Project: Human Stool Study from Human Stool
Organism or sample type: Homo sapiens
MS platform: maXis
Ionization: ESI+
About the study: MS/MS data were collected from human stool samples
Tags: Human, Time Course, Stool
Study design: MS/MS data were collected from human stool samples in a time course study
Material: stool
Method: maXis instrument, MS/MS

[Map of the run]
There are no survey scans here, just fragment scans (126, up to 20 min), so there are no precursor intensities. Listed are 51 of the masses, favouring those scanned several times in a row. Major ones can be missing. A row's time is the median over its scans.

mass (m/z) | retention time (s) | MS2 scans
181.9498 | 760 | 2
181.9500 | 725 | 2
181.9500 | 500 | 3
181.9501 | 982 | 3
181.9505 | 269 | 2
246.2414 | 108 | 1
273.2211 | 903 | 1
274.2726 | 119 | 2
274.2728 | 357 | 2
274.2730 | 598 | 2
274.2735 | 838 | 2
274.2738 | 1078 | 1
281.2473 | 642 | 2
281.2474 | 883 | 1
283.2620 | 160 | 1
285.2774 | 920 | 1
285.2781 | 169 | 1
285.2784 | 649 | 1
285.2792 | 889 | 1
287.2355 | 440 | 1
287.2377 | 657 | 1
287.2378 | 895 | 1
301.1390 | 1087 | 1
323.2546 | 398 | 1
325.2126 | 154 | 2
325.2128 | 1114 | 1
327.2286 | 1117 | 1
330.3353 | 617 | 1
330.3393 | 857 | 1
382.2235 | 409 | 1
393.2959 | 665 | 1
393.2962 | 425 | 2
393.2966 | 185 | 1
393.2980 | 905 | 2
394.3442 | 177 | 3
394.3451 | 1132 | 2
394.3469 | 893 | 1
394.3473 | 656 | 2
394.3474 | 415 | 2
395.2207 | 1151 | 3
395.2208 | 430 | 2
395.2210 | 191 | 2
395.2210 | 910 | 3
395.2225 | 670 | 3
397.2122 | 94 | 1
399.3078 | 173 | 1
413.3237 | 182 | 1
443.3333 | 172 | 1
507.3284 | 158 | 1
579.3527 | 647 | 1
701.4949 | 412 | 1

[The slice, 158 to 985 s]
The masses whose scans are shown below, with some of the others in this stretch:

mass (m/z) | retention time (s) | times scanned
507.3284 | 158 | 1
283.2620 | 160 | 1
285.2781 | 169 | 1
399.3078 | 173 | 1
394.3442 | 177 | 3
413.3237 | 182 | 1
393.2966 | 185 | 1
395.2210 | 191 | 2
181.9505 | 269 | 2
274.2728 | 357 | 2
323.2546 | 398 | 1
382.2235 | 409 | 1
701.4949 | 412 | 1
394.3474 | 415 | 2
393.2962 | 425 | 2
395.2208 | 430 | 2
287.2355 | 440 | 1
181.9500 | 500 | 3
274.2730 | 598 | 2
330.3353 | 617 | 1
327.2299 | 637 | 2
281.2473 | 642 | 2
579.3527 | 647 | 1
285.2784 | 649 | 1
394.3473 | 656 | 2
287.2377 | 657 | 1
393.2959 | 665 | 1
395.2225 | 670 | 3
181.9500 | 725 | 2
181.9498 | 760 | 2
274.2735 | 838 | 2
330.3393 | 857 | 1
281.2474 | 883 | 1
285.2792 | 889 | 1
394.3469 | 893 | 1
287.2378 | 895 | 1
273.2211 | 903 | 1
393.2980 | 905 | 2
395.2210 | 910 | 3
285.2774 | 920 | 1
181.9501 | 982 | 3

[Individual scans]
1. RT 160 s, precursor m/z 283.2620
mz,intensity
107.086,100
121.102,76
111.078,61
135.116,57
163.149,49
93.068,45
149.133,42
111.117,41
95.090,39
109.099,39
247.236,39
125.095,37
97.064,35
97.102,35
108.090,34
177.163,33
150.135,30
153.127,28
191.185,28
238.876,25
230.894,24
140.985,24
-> Composition C18H35O2+; not identified further. Much of the strong signal is not assigned to this ion.

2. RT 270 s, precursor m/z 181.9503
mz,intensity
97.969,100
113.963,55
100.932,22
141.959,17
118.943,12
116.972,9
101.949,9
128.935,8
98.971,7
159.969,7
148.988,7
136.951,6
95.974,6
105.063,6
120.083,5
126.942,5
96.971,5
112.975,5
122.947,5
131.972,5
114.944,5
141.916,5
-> Likely inorganic or metal-containing ion.

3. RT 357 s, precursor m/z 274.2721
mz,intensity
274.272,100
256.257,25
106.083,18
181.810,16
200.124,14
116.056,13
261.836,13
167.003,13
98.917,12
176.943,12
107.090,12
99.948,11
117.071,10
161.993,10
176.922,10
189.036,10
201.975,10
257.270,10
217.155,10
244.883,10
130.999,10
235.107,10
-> Tentative composition C16H36NO2+. A better scan would help confirm this. Much of the strong signal is not assigned to this ion.

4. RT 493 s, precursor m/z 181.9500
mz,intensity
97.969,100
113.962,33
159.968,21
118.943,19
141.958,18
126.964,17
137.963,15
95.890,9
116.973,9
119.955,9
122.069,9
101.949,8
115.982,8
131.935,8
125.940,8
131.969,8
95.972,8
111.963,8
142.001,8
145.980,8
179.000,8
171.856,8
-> Likely inorganic or metal-containing ion. A better scan would help confirm this.

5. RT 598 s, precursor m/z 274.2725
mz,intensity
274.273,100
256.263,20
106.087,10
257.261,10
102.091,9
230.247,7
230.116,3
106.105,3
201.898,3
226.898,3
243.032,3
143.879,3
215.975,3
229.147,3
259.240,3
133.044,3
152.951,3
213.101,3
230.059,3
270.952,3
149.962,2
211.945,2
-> Tentative composition C16H36NO2+.

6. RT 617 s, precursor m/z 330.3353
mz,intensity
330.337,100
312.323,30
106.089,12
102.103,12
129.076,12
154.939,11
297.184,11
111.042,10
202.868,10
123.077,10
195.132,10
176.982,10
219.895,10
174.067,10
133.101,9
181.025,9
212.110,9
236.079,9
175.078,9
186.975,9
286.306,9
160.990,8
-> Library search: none. Formula: undetermined. Losses from the precursor: H2O to 312.323. Low-mass fragments fit 102.103 C4H12N3+.

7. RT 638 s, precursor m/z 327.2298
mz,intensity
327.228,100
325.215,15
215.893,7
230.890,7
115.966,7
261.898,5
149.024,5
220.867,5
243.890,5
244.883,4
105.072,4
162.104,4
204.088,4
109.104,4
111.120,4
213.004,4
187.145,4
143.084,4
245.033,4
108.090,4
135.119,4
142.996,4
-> Tentative composition C20H32NaO2+. This ion alone may not settle the call.

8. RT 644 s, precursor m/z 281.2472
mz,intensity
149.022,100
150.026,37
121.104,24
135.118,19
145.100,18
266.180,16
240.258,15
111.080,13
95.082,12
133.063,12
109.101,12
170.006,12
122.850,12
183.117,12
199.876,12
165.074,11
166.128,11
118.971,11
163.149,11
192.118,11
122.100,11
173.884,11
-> Tentative composition C18H33O2+. A better scan would help confirm this. Much of the strong signal is not assigned to this ion.

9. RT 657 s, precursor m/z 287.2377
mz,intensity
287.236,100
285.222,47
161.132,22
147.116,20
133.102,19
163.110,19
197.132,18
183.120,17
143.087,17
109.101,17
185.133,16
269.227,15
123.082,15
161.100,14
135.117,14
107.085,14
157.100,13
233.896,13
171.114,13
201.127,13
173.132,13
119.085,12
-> Tentative composition C20H31O+.
Peaks: 287.236: C20H31O+ precursor; 269.227: C20H29+; 201.127: C14H17O+; 185.133: C14H17+; 173.132: C13H17+; 163.110: C11H15O+; 161.132: C12H17+; 157.100: C12H13+; 147.116: C11H15+; 143.087: C11H11+; 135.117: C10H15+; 133.102: C10H13+; 123.082: C8H11O+; 119.085: C9H11+; 109.101: C8H13+; 107.085: C8H11+

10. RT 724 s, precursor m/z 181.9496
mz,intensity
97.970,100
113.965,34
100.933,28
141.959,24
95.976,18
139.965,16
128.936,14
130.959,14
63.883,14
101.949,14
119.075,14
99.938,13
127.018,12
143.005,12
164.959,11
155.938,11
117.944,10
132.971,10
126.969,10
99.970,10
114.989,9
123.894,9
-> Likely inorganic or metal-containing ion. A better scan would help confirm this.

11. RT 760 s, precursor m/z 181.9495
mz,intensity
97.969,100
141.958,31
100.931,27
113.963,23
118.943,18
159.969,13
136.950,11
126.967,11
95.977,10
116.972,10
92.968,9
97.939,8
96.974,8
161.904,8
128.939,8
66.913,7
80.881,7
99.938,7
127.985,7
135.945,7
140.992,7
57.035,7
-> Likely inorganic or metal-containing ion.

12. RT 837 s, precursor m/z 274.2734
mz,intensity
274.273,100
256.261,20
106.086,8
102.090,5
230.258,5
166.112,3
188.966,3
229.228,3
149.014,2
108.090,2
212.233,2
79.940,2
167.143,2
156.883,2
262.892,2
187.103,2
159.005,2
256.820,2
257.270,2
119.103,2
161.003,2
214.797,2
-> Tentative composition C16H36NO2+.

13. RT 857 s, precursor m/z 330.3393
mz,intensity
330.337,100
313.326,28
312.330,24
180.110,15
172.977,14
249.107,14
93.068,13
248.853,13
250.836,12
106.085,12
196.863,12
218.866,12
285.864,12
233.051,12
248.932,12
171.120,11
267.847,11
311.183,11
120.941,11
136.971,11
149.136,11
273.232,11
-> Tentative composition C20H44NO2+. This spectrum alone may not be enough to confirm it. Much of the strong signal is not assigned to this ion.

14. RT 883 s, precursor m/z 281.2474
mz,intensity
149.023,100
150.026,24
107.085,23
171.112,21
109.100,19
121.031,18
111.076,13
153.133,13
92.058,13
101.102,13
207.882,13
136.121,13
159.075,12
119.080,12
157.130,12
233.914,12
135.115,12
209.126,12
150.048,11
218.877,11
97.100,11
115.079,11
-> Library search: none. Formula: undetermined. Low-mass fragments fit 97.100 C7H13+.

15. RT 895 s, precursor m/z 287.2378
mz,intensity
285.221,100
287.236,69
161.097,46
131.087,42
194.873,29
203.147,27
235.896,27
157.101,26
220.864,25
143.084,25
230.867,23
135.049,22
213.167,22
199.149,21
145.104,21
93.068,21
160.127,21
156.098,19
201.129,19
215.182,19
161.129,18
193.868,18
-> Tentative composition C20H31O+. Much of the strong signal is not assigned to this ion.

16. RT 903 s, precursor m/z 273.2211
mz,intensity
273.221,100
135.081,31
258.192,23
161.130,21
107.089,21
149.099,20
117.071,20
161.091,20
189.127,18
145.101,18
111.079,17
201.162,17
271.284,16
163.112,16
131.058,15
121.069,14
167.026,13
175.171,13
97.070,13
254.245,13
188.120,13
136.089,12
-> Tentative composition C19H29O+. Much of the strong signal is not assigned to this ion.

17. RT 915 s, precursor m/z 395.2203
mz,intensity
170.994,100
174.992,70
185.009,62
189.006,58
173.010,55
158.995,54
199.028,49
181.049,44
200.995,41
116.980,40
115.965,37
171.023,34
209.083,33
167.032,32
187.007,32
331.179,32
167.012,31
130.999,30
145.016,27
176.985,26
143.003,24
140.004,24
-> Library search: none. Ranked ion formulas (unconfirmed): C17H35N2O6S+ 0.13.

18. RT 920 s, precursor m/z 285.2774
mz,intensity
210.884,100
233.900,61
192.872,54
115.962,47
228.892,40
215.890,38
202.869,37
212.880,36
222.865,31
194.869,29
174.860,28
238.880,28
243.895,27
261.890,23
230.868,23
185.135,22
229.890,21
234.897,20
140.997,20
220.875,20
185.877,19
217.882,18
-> Likely inorganic or metal-containing ion.

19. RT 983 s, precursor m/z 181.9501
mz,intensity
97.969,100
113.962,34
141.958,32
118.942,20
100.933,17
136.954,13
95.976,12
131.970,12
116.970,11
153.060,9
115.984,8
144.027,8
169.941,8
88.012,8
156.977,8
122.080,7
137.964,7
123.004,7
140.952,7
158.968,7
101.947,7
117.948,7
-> Likely inorganic or metal-containing ion.

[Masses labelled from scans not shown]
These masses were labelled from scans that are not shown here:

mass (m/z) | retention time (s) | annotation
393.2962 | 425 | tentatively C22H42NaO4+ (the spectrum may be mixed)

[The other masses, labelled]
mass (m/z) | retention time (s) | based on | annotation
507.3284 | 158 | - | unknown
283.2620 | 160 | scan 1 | probably C18H35O2+ (the spectrum may be mixed)
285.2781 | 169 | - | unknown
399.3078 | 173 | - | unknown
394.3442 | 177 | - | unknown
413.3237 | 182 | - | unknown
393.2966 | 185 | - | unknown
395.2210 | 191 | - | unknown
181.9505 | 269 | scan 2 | probably an inorganic or metal-containing ion
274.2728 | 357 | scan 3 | tentatively C16H36NO2+ (the spectrum may be mixed)
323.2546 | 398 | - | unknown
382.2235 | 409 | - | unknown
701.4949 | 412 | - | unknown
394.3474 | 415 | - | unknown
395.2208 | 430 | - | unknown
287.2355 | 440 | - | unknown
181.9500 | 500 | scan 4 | probably an inorganic or metal-containing ion
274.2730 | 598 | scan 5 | tentatively C16H36NO2+
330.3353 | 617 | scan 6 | unknown
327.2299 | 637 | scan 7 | tentatively C20H32NaO2+
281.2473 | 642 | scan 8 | tentatively C18H33O2+ (the spectrum may be mixed)
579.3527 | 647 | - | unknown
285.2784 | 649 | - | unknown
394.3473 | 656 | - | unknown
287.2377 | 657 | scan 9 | tentatively C20H31O+
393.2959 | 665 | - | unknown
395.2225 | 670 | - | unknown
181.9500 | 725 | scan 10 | probably an inorganic or metal-containing ion
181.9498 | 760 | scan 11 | probably an inorganic or metal-containing ion
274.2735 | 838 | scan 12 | tentatively C16H36NO2+
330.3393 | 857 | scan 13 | tentatively C20H44NO2+ (the spectrum may be mixed)
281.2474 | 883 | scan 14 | unknown
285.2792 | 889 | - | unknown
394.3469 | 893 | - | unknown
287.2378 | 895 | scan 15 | tentatively C20H31O+ (the spectrum may be mixed)
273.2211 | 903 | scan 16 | tentatively C19H29O+ (the spectrum may be mixed)
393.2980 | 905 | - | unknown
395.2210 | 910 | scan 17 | unknown
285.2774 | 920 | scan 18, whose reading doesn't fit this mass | unknown
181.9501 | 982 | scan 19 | probably an inorganic or metal-containing ion